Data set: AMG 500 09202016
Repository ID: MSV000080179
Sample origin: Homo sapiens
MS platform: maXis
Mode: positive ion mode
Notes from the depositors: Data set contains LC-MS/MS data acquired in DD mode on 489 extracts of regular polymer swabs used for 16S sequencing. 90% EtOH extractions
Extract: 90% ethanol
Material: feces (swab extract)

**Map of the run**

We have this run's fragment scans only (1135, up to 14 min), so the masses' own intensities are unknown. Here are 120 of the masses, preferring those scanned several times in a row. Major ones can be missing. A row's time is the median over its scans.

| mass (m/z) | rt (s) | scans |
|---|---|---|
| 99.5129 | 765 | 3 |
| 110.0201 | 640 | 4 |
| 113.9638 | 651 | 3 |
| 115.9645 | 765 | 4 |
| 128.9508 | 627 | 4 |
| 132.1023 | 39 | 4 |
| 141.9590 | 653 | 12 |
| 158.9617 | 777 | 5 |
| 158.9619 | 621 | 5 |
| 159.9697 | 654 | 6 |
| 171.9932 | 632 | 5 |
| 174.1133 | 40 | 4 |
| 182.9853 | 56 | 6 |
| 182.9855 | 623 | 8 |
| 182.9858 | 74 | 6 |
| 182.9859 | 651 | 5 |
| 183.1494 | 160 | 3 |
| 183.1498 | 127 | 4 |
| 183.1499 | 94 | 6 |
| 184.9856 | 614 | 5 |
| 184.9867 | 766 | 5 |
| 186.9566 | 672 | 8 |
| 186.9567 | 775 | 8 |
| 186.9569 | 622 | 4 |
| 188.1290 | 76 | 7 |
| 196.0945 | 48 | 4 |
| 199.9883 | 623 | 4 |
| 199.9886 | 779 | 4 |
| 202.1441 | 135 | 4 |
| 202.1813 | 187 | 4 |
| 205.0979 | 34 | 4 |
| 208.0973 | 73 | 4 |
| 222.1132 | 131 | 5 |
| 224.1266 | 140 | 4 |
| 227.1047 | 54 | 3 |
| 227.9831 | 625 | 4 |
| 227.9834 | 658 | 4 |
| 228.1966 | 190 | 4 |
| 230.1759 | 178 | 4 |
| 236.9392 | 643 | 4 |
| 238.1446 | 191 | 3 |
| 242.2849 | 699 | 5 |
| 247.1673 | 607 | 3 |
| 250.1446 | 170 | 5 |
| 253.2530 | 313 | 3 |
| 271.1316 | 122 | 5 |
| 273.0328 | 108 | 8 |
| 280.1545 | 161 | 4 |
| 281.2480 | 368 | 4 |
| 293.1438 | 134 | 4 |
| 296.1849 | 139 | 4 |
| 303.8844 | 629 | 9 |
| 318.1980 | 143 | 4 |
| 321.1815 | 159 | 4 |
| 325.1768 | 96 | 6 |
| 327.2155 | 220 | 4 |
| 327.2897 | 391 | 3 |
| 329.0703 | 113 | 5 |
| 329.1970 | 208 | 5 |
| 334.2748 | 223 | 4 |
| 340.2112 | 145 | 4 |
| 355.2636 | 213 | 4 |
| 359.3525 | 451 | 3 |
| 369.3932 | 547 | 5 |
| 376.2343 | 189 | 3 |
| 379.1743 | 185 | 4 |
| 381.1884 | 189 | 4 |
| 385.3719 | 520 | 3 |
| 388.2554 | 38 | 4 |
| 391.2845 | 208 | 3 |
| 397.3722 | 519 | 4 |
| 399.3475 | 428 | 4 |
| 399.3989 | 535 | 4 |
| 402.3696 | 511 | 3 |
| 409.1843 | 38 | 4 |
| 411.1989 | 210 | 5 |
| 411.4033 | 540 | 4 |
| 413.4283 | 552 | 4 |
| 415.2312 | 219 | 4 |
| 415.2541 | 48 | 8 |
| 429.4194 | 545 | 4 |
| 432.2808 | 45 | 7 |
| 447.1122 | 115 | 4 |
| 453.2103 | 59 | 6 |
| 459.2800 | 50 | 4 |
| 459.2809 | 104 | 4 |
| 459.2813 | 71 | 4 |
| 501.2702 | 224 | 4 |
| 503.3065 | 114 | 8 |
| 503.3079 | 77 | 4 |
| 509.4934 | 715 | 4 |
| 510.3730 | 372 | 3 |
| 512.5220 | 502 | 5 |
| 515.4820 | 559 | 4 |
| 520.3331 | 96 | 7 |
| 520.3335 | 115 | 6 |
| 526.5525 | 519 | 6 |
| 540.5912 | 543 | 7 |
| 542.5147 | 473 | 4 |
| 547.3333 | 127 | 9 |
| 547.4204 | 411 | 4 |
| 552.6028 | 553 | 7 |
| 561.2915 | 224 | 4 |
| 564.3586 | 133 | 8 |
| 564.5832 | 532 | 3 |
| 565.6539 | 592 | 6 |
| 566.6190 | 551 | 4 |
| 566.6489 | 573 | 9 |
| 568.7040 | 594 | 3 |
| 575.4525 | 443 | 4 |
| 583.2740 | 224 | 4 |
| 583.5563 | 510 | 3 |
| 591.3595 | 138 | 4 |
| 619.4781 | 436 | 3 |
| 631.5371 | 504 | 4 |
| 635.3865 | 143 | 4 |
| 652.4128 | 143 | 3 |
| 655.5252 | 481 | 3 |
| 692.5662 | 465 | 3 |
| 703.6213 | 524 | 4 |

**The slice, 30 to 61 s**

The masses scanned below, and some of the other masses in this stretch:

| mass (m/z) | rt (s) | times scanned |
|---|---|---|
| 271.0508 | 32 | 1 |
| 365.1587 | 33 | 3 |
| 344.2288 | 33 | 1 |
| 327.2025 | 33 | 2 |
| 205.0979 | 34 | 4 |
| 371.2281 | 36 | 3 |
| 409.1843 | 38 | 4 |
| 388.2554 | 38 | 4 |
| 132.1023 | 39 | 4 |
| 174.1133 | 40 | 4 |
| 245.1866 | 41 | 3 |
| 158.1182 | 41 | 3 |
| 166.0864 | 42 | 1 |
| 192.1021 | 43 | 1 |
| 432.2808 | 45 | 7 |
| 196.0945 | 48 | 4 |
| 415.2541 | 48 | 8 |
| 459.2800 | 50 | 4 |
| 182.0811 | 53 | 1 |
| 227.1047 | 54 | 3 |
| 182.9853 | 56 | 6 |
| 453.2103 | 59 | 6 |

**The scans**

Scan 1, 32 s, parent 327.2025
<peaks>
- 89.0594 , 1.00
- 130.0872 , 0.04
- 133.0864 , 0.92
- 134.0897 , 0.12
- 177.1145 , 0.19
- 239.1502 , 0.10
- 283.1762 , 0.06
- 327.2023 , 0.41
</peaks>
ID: Best structure, with high confidence: heptaethylene glycol, OCCOCCOCCOCCOCCOCCOCCO (C14H30O8, [M+H]+). Confidence 0.91. Class: Organooxygen compounds. A better scan would help confirm this.
Fragment ions: 89.0594 C4H9O2+ (*CCOCCO); 133.0864 C6H13O3+ (*CCOCCOCCO); 239.1502 C10H23O6+ (*OCCOCCOCCOCCOCCO); 283.1762 C12H27O7+ (C2H4O lost); 327.2023 C14H31O8+ precursor
Chance of each structure for C14H30O8 [M+H]+: heptaethylene glycol, OCCOCCOCCOCCOCCOCCOCCO 91%; not listed 9%

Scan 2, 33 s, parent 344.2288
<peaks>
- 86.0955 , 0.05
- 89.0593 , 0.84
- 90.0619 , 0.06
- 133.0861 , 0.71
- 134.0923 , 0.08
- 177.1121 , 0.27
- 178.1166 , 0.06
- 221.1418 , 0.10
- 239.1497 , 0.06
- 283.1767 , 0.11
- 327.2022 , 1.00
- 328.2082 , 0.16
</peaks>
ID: Appears at about the same time as scan 1, and together they fit one molecule, C14H30O8, as [M+H]+ there and [M+NH4]+ here. [M+NH4]+ of C14H30O8: heptaethylene glycol, OCCOCCOCCOCCOCCOCCOCCO, or an isomer much like it. Confidence 0.96. Class: Organooxygen compounds.
Fragment ions: 89.0593 C4H9O2+; 133.0861 C6H13O3+; 177.1121 C8H17O4+; 239.1497 C10H23O6+; 283.1767 C12H27O7+ (C2H7NO lost); 327.2022 C14H31O8+ (NH3 lost)
Chance of each structure for C14H30O8 [M+NH4]+: heptaethylene glycol, OCCOCCOCCOCCOCCOCCOCCO 47%; not listed 53%

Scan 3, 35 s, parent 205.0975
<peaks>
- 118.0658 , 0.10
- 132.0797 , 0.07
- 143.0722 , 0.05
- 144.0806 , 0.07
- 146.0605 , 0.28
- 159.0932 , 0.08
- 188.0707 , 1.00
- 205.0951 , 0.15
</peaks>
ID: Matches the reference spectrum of Tryptophan. Formula C11H12N2O2, ion [M+H]+, structure NC(Cc1c[nH]c2ccccc12)C(=O)O. Ambiguous: O=C(O)CNCc1c[nH]c2ccccc12 fits too. Belongs to Organoheterocyclic compounds > Indoles and derivatives.
Fragment ions: 118.0658 C8H8N+ (C3H5NO2 lost); 132.0797 C9H10N+ (C2H3NO2 lost); 144.0806 C10H10N+ (CH3NO2 lost); 146.0605 C9H8NO+ (C2H5NO lost); 188.0707 C11H10NO2+ (NH3 lost); 205.0951 C11H13N2O2+ precursor

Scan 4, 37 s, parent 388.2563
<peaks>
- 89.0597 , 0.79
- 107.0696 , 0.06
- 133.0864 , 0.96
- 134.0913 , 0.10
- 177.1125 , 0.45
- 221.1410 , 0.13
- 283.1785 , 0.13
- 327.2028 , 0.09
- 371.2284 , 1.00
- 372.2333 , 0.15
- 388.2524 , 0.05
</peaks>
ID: Likely Octaethylene glycol, OCCOCCOCCOCCOCCOCCOCCOCCO (C16H34O9, [M+NH4]+). Confidence 0.90. Class: Organooxygen compounds.
Fragment ions: 89.0597 C4H9O2+ (*CCOCCO); 107.0696 C4H11O3+ (*OCCOCCO); 133.0864 C6H13O3+ (*CCOCCOCCO); 177.1125 C8H17O4+ (*CCOCCOCCOCCO); 283.1785 C15H25NO4+•; 327.2028 C14H31O8+ (*OCCOCCOCCOCCOCCOCCOCCO); 371.2284 C16H35O9+ (NH3 lost); 388.2524 C16H38NO9+ precursor
Chance of each structure for C16H34O9 [M+NH4]+: Octaethylene glycol, OCCOCCOCCOCCOCCOCCOCCOCCO 90%; not listed 10%

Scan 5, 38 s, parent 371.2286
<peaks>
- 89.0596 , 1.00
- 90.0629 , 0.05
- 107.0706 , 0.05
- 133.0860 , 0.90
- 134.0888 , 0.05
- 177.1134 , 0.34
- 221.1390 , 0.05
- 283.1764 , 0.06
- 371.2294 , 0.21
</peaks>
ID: Appears at about the same time as scan 4, and the two masses fit one molecule, C16H34O9, as [M+NH4]+ there and [M+H]+ here. Best structure, with high confidence: Octaethylene glycol, OCCOCCOCCOCCOCCOCCOCCOCCO (C16H34O9, [M+H]+). Confidence 0.91. Class: Organooxygen compounds.
Fragment ions: 89.0596 C4H9O2+ (*CCOCCO); 107.0706 C4H11O3+ (*OCCOCCO); 133.0860 C6H13O3+ (*CCOCCOCCO); 221.1390 C10H21O5+ (*CCOCCOCCOCCOCCO); 283.1764 C12H27O7+ (*OCCOCCOCCOCCOCCOCCO); 371.2294 C16H35O9+ precursor
Chance of each structure for C16H34O9 [M+H]+: Octaethylene glycol, OCCOCCOCCOCCOCCOCCOCCOCCO 91%; not listed 9%

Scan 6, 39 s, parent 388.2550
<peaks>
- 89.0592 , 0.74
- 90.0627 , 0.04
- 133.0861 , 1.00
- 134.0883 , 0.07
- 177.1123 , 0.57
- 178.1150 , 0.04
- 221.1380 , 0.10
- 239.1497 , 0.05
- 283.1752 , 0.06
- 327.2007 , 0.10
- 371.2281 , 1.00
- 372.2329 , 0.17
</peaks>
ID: Best structure, with high confidence: Octaethylene glycol, OCCOCCOCCOCCOCCOCCOCCOCCO (C16H34O9, [M+NH4]+). Confidence 0.91. Class: Organooxygen compounds.
Fragment ions: 89.0592 C4H9O2+ (*CCOCCO); 133.0861 C6H13O3+ (*CCOCCOCCO); 177.1123 C8H17O4+ (*CCOCCOCCOCCO); 239.1497 C10H23O6+ (*OCCOCCOCCOCCOCCO); 283.1752 C12H27O7+ (*OCCOCCOCCOCCOCCOCCO); 327.2007 C14H31O8+ (*OCCOCCOCCOCCOCCOCCOCCO); 371.2281 C16H35O9+ (NH3 lost)
Chance of each structure for C16H34O9 [M+NH4]+: Octaethylene glycol, OCCOCCOCCOCCOCCOCCOCCOCCO 91%; not listed 9%

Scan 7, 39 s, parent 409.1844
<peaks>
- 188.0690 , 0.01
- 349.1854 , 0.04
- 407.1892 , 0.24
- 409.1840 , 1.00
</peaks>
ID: Comes out with scan 4, and the two masses fit one molecule, C16H34O9, as [M+NH4]+ there and [M+K]+ here. From this scan alone: Best ion formula, uncertain: C19H30NaO8+. This spectrum alone may not be enough to confirm it.

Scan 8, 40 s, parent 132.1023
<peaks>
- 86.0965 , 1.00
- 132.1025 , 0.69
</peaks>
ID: Ion C6H14NO2+, likely [M+H]+ of C6H13NO2; structure open. Confidence 0.92. Class: Carboxylic acids and derivatives. A better scan would help confirm this.
Fragment ions: 86.0965 C5H12N+ (CH2O2 lost); 132.1025 C6H14NO2+ precursor
Chance of each structure for C6H13NO2 [M+H]+: Leucine, CC(C)CC(N)C(=O)O 42%; not listed 58%

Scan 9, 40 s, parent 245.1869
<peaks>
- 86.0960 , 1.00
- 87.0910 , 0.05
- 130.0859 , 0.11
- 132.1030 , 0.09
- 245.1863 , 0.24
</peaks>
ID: [M+H]+ of C12H24N2O3; probably H-Ile-Leu-OH, CCC(C)C(N)C(=O)NC(CC(C)C)C(=O)O or a near isomer. Confidence 0.75. Class: Carboxylic acids and derivatives.
Fragment ions: 86.0960 C5H12N+; 87.0910 C4H11N2+; 130.0859 C6H12NO2+; 245.1863 C12H25N2O3+ precursor

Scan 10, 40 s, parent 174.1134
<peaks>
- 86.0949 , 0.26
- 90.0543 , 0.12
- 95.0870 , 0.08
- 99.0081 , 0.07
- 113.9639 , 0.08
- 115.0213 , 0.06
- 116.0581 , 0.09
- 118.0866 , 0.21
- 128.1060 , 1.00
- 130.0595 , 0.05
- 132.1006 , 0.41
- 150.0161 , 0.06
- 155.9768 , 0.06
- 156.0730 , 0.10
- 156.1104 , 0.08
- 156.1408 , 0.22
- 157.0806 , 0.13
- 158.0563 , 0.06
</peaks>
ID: Ion C8H16NO3+, likely [M+H]+ of C8H15NO3; structure open. Confidence 0.88. Class: Carboxylic acids and derivatives.
Fragment ions: 90.0543 C3H8NO2+ (C5H8O lost); 118.0866 C5H12NO2+ (C3H4O lost); 128.1060 C7H14NO+ (CH2O2 lost); 132.1006 C6H14NO2+ (C2H2O lost)
Chance of each structure for C8H15NO3 [M+H]+: N-Acetyl-allo-isoleucine, CCC(C)C(NC(C)=O)C(=O)O 14%; N-acetyl-l-leucine, CC(=O)NC(CC(C)C)C(=O)O 7%; not listed 79%

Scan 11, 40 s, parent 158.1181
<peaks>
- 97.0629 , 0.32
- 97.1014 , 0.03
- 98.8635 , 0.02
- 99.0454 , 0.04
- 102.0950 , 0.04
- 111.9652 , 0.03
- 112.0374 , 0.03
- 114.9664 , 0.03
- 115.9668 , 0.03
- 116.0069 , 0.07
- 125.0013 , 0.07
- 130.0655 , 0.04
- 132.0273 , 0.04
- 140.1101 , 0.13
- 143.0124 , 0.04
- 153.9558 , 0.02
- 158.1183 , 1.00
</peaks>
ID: Composition C8H16NO2+; not identified further.

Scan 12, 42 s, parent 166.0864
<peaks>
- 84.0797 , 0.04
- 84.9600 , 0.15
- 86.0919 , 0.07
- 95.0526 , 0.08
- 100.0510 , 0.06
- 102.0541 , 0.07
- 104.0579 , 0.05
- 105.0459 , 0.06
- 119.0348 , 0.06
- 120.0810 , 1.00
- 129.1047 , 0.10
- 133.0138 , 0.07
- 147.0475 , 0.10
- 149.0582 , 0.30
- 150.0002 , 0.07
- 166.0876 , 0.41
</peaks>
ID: Ion C9H12NO2+, likely [M+H]+ of C9H11NO2; structure open. Confidence 0.93.
Fragment ions: 84.0797 C5H10N+ (C4H2O2 lost); 102.0541 C4H8NO2+ (C5H4 lost); 120.0810 C8H10N+ (CH2O2 lost); 166.0876 C9H12NO2+ precursor
Chance of each structure for C9H11NO2 [M+H]+: Phenylalanine, NC(Cc1ccccc1)C(=O)O 33%; not listed 67%

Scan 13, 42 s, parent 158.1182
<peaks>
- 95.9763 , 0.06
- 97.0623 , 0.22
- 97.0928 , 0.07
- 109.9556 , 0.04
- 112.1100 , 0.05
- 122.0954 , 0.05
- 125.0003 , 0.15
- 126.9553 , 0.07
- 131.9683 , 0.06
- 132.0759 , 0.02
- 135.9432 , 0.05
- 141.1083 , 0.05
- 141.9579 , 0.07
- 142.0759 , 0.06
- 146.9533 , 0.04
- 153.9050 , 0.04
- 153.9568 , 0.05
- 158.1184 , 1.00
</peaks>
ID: Best ion formula, uncertain: C8H16NO2+. A better scan would help confirm this.

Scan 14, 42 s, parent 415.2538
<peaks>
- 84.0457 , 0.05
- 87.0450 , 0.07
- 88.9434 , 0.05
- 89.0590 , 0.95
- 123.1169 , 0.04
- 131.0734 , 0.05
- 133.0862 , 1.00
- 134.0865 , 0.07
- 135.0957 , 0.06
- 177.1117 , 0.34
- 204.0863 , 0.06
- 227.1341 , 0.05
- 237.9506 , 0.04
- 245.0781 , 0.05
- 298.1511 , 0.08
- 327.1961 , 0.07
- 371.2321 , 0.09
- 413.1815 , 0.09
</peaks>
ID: Likely Nonaethylene glycol, OCCOCCOCCOCCOCCOCCOCCOCCOCCO (C18H38O10, [M+H]+). A better scan would help confirm this. Confidence 0.76.
Fragment ions: 87.0450 C4H7O2+; 89.0590 C4H9O2+ (*CCOCCO); 123.1169 C9H15+; 133.0862 C6H13O3+ (*CCOCCOCCO); 177.1117 C8H17O4+ (*CCOCCOCCOCCO)
Chance of each structure for C18H38O10 [M+H]+: Nonaethylene glycol, OCCOCCOCCOCCOCCOCCOCCOCCOCCO 76%; OCCOCCOCCOCC(COCCO)COCCOCCOCCO 4%; not listed 20%

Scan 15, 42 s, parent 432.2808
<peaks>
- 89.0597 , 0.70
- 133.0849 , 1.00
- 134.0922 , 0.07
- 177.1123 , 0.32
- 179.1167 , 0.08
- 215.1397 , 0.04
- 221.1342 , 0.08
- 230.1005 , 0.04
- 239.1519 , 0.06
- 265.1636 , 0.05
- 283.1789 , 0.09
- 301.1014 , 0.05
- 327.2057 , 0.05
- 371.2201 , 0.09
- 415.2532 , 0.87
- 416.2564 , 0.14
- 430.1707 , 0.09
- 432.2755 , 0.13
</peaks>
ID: Elutes with scan 14, and together they fit one molecule, C18H38O10, as [M+H]+ there and [M+NH4]+ here. Likely Nonaethylene glycol, OCCOCCOCCOCCOCCOCCOCCOCCOCCO (C18H38O10, [M+NH4]+). Confidence 0.83. Class: Organooxygen compounds.
Fragment ions: 89.0597 C4H9O2+ (*CCOCCO); 133.0849 C6H13O3+ (*CCOCCOCCO); 177.1123 C8H17O4+ (*CCOCCOCCOCCO); 230.1005 C10H16NO5+; 415.2532 C18H39O10+ (NH3 lost); 432.2755 C18H42NO10+ precursor
Chance of each structure for C18H38O10 [M+NH4]+: Nonaethylene glycol, OCCOCCOCCOCCOCCOCCOCCOCCOCCO 83%; not listed 17%

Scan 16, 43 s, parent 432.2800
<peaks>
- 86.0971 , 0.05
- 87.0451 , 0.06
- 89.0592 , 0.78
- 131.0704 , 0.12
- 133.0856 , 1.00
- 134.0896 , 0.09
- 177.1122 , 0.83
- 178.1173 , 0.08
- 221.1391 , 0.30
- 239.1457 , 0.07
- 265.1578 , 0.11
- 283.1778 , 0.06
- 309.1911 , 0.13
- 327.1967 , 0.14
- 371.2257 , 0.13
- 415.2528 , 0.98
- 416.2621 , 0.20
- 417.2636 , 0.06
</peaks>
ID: Comes out with scan 14, and together they fit one molecule, C18H38O10, as [M+H]+ there and [M+NH4]+ here. Likely Nonaethylene glycol, OCCOCCOCCOCCOCCOCCOCCOCCOCCO (C18H38O10, [M+NH4]+). Confidence 0.83. Class: Organooxygen compounds.
Fragment ions: 89.0592 C4H9O2+ (*CCOCCO); 131.0704 C6H11O3+; 133.0856 C6H13O3+ (*CCOCCOCCO); 177.1122 C8H17O4+ (*CCOCCOCCOCCO); 221.1391 C10H21O5+ (*CCOCCOCCOCCOCCO); 371.2257 C16H35O9+ (*OCCOCCOCCOCCOCCOCCOCCOCCO); 415.2528 C18H39O10+ (NH3 lost)
Chance of each structure for C18H38O10 [M+NH4]+: Nonaethylene glycol, OCCOCCOCCOCCOCCOCCOCCOCCOCCO 83%; not listed 17%

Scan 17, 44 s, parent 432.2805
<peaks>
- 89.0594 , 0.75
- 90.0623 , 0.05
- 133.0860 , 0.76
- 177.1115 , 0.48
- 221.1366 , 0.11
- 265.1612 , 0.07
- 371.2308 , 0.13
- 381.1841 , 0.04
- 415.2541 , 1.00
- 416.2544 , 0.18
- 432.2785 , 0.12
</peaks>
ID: Elutes with scan 14, and together they fit one molecule, C18H38O10, as [M+H]+ there and [M+NH4]+ here. Likely Nonaethylene glycol, OCCOCCOCCOCCOCCOCCOCCOCCOCCO (C18H38O10, [M+NH4]+). Confidence 0.84. Class: Organooxygen compounds.
Fragment ions: 89.0594 C4H9O2+ (*CCOCCO); 133.0860 C6H13O3+ (*CCOCCOCCO); 177.1115 C8H17O4+ (*CCOCCOCCOCCO); 221.1366 C10H21O5+ (*CCOCCOCCOCCOCCO); 415.2541 C18H39O10+ (NH3 lost); 432.2785 C18H42NO10+ precursor
Chance of each structure for C18H38O10 [M+NH4]+: Nonaethylene glycol, OCCOCCOCCOCCOCCOCCOCCOCCOCCO 84%; not listed 16%

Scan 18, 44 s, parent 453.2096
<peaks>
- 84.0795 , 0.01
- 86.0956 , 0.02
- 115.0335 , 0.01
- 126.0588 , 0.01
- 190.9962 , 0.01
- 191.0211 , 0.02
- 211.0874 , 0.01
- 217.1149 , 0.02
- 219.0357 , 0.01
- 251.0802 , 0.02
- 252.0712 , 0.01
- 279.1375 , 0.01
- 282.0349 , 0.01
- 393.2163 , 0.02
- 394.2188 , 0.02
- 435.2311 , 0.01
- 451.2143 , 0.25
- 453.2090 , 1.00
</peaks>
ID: Best ion formula, uncertain: C18H38KO10+. This ion alone may not settle the call.

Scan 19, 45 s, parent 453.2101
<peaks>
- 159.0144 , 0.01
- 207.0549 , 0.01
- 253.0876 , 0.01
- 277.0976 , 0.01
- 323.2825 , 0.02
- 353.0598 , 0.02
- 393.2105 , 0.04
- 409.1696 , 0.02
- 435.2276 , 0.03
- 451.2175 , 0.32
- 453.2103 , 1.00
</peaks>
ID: Best ion formula, uncertain: C18H38KO10+. This ion alone may not settle the call.

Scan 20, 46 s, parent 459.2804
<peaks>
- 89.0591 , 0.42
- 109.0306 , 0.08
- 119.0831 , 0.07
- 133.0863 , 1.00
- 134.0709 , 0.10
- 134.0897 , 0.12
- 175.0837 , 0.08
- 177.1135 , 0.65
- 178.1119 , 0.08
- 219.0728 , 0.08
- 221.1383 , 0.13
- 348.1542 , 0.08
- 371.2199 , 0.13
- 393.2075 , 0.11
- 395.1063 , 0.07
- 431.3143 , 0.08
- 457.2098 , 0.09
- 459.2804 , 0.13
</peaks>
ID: Likely decaethylene glycol, OCCOCCOCCOCCOCCOCCOCCOCCOCCOCCO (C20H42O11, [M+H]+). Confidence 0.82. Class: Organooxygen compounds.
Fragment ions: 89.0591 C4H9O2+ (*CCOCCO); 133.0863 C6H13O3+ (*CCOCCOCCO); 221.1383 C10H21O5+ (*CCOCCOCCOCCOCCO); 459.2804 C20H43O11+ precursor
Chance of each structure for C20H42O11 [M+H]+: decaethylene glycol, OCCOCCOCCOCCOCCOCCOCCOCCOCCOCCO 82%; not listed 18%

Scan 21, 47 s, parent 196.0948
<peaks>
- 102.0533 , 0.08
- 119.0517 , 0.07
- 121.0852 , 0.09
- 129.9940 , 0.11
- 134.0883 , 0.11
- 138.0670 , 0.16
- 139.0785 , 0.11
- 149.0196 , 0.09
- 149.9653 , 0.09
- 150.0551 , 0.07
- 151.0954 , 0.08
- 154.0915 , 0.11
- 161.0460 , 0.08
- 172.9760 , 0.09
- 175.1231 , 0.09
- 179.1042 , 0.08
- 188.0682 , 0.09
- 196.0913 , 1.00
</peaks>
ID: Small ions: 121.0852 C5H13O3+.

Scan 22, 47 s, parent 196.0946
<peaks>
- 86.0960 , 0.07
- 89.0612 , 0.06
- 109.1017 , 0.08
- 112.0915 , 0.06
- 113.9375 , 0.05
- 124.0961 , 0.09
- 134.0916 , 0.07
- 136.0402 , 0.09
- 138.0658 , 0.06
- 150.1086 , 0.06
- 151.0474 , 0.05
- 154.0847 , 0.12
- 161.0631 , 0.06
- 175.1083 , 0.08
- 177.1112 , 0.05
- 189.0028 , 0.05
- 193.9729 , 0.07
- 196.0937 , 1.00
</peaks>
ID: Composition C8H15NNaO3+; not identified further. This ion alone may not settle the call.

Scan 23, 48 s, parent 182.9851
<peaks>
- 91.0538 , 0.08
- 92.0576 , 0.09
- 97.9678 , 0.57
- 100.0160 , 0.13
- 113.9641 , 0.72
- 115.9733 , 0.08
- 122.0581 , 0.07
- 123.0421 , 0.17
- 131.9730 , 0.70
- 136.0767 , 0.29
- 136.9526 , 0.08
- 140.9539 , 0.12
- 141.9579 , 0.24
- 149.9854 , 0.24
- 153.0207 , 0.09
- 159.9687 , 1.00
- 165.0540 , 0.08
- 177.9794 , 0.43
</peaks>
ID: Likely inorganic or metal-containing ion. Confidence 0.80.

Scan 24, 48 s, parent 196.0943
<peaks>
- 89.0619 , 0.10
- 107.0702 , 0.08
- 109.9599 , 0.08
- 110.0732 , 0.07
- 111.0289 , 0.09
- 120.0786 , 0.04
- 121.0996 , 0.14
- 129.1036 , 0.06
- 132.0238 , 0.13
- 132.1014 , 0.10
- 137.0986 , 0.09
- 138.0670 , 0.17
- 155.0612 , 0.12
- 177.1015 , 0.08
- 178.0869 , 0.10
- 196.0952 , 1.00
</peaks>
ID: Best ion formula, uncertain: C8H15NNaO3+. This ion alone may not settle the call.

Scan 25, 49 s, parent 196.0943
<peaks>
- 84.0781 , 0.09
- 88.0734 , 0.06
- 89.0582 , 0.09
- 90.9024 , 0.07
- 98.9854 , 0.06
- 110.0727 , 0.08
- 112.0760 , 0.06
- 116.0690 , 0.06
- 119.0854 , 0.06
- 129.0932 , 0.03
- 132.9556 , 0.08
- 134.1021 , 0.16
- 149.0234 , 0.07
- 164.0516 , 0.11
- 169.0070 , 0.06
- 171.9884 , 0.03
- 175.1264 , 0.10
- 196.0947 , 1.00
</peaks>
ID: Best ion formula, uncertain: C8H15NNaO3+. This ion alone may not settle the call.

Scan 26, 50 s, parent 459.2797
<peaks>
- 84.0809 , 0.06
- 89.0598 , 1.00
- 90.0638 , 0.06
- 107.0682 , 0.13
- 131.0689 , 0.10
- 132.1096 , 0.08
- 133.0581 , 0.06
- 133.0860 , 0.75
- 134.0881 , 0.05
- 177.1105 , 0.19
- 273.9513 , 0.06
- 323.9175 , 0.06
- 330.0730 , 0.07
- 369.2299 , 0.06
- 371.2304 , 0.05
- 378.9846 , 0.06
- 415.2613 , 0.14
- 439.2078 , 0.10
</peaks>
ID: Likely decaethylene glycol, OCCOCCOCCOCCOCCOCCOCCOCCOCCOCCO (C20H42O11, [M+H]+). Confidence 0.81. Class: Organooxygen compounds.
Fragment ions: 89.0598 C4H9O2+ (*CCOCCO); 133.0860 C6H13O3+ (*CCOCCOCCO)
Chance of each structure for C20H42O11 [M+H]+: decaethylene glycol, OCCOCCOCCOCCOCCOCCOCCOCCOCCOCCO 81%; not listed 19%

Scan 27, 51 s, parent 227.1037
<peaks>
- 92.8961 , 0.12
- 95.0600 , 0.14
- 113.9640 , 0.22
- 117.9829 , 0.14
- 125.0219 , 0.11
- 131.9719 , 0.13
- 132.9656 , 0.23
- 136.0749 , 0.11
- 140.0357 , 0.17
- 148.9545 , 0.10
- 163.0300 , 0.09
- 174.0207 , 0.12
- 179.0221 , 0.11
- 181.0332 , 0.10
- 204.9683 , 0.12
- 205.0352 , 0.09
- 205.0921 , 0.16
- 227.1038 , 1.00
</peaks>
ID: Mass differences fit C5H8O4 to 95.0600. Small ions: 95.0600 C5H7N2+.

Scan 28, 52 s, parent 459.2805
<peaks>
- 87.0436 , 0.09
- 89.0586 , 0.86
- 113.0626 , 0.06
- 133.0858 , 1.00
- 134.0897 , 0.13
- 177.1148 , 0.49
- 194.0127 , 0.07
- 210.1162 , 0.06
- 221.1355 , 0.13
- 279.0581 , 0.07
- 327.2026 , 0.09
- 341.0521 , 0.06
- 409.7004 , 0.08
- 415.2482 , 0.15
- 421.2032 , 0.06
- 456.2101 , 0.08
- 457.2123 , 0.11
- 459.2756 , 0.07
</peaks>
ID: Likely decaethylene glycol, OCCOCCOCCOCCOCCOCCOCCOCCOCCOCCO (C20H42O11, [M+H]+). Confidence 0.82. Class: Organooxygen compounds.
Fragment ions: 87.0436 C4H7O2+; 89.0586 C4H9O2+ (*CCOCCO); 133.0858 C6H13O3+ (*CCOCCOCCO); 327.2026 C14H31O8+ (*OCCOCCOCCOCCOCCOCCOCCO); 459.2756 C20H43O11+ precursor
Chance of each structure for C20H42O11 [M+H]+: decaethylene glycol, OCCOCCOCCOCCOCCOCCOCCOCCOCCOCCO 82%; not listed 18%

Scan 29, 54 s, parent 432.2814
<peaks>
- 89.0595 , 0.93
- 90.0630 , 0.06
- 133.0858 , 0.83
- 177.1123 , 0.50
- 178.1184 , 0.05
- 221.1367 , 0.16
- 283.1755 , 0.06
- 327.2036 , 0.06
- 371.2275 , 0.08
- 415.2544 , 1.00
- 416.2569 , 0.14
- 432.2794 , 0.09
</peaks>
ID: Appears at about the same time as scan 14, and the two masses fit one molecule, C18H38O10, as [M+H]+ there and [M+NH4]+ here. Likely Nonaethylene glycol, OCCOCCOCCOCCOCCOCCOCCOCCOCCO (C18H38O10, [M+NH4]+). Confidence 0.86. Class: Organooxygen compounds.
Fragment ions: 89.0595 C4H9O2+ (*CCOCCO); 133.0858 C6H13O3+ (*CCOCCOCCO); 177.1123 C8H17O4+ (*CCOCCOCCOCCO); 221.1367 C10H21O5+ (*CCOCCOCCOCCOCCO); 283.1755 C12H27O7+ (*OCCOCCOCCOCCOCCOCCO); 371.2275 C16H35O9+ (*OCCOCCOCCOCCOCCOCCOCCOCCO); 415.2544 C18H39O10+ (NH3 lost); 432.2794 C18H42NO10+ precursor
Chance of each structure for C18H38O10 [M+NH4]+: Nonaethylene glycol, OCCOCCOCCOCCOCCOCCOCCOCCOCCO 86%; not listed 14%

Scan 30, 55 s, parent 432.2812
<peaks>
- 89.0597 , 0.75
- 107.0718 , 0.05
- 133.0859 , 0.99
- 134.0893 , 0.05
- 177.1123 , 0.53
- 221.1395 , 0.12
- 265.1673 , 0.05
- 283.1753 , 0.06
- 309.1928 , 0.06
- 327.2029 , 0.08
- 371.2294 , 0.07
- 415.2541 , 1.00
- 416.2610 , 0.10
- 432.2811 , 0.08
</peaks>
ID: This mass peaks at the same time as that of scan 14, and the two masses fit one molecule, C18H38O10, as [M+H]+ there and [M+NH4]+ here. Likely Nonaethylene glycol, OCCOCCOCCOCCOCCOCCOCCOCCOCCO (C18H38O10, [M+NH4]+). Confidence 0.86. Class: Organooxygen compounds.
Fragment ions: 89.0597 C4H9O2+ (*CCOCCO); 133.0859 C6H13O3+ (*CCOCCOCCO); 177.1123 C8H17O4+ (*CCOCCOCCOCCO); 221.1395 C10H21O5+ (*CCOCCOCCOCCOCCO); 283.1753 C12H27O7+ (*OCCOCCOCCOCCOCCOCCO); 371.2294 C16H35O9+ (*OCCOCCOCCOCCOCCOCCOCCOCCO); 415.2541 C18H39O10+ (NH3 lost); 432.2811 C18H42NO10+ precursor
Chance of each structure for C18H38O10 [M+NH4]+: Nonaethylene glycol, OCCOCCOCCOCCOCCOCCOCCOCCOCCO 86%; not listed 14%

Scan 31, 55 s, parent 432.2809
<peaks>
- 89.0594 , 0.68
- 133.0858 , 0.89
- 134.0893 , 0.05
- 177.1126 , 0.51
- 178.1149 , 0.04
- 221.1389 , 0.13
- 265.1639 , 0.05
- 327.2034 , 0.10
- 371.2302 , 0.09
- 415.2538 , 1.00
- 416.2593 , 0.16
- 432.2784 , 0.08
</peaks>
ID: This mass peaks at the same time as that of scan 14, and the two masses fit one molecule, C18H38O10, as [M+H]+ there and [M+NH4]+ here. Likely Nonaethylene glycol, OCCOCCOCCOCCOCCOCCOCCOCCOCCO (C18H38O10, [M+NH4]+). Confidence 0.86. Class: Organooxygen compounds.
Fragment ions: 89.0594 C4H9O2+ (*CCOCCO); 133.0858 C6H13O3+ (*CCOCCOCCO); 177.1126 C8H17O4+ (*CCOCCOCCOCCO); 221.1389 C10H21O5+ (*CCOCCOCCOCCOCCO); 415.2538 C18H39O10+ (NH3 lost); 432.2784 C18H42NO10+ precursor
Chance of each structure for C18H38O10 [M+NH4]+: Nonaethylene glycol, OCCOCCOCCOCCOCCOCCOCCOCCOCCO 86%; not listed 14%

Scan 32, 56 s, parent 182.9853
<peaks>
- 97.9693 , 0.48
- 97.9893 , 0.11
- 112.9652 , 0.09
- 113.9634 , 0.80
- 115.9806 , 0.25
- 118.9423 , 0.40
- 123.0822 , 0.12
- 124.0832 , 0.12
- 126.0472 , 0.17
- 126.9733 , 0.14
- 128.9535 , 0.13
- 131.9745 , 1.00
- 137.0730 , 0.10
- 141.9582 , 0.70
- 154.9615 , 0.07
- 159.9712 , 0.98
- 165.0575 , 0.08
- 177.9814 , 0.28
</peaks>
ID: Likely inorganic or metal-containing ion. Confidence 0.80.

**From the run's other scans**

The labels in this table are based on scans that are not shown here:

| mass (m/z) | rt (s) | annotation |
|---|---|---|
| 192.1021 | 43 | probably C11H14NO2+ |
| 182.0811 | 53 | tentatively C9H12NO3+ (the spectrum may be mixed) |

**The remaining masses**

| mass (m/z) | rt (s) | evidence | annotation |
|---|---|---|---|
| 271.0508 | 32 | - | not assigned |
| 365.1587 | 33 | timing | probably [M+K]+ of the molecule that gives 327.2025 (likely heptaethylene glycol), usually a lab contaminant |
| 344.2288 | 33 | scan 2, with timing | probably [M+NH4]+ of the molecule that gives 327.2025 (likely heptaethylene glycol), usually a lab contaminant |
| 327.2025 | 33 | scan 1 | likely heptaethylene glycol, C14H30O8 [M+H]+, usually a lab contaminant |
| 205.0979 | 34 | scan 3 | putatively Tryptophan or an isomer, C11H12N2O2 [M+H]+ |
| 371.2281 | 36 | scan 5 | Octaethylene glycol, C16H34O9 [M+H]+, usually a lab contaminant |
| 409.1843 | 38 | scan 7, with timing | tentatively C19H30NaO8+, though it may just be [M+K]+ of the molecule that gives 371.2281 (Octaethylene glycol), usually a lab contaminant |
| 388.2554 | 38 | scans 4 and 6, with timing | probably [M+NH4]+ of the molecule that gives 371.2281 (Octaethylene glycol), usually a lab contaminant |
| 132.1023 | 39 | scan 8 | probably C6H13NO2 [M+H]+ |
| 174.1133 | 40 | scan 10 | probably C8H15NO3 [M+H]+ |
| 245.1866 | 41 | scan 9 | likely H-Ile-Leu-OH or an isomer, C12H24N2O3 [M+H]+ |
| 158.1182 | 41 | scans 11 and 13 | probably C8H16NO2+ |
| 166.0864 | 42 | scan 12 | probably C9H11NO2 [M+H]+ |
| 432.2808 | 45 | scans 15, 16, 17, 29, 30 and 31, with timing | probably [M+NH4]+ of the molecule that gives 415.2541 (likely Nonaethylene glycol), usually a lab contaminant |
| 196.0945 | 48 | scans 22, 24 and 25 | probably C8H15NNaO3+ |
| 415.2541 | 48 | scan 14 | likely Nonaethylene glycol, C18H38O10 [M+H]+, usually a lab contaminant |
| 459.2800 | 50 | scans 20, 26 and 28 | likely decaethylene glycol, C20H42O11 [M+H]+, usually a lab contaminant |
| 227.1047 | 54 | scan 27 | not assigned |
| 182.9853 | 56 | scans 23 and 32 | probably an inorganic or metal-containing ion |
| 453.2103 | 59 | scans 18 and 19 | tentatively C18H38KO10+ |

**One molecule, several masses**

- At 33 s, 3 masses probably come from one molecule, likely heptaethylene glycol (C14H30O8), usually a lab contaminant: 327.2025 [M+H]+, 344.2288 [M+NH4]+ and 365.1587 [M+K]+.
- At 36 s, 2 masses probably come from one molecule, Octaethylene glycol (C16H34O9), usually a lab contaminant: 371.2281 [M+H]+ and 388.2554 [M+NH4]+.
- At 48 s, 2 masses probably come from one molecule, likely Nonaethylene glycol (C18H38O10), usually a lab contaminant: 415.2541 [M+H]+ and 432.2808 [M+NH4]+.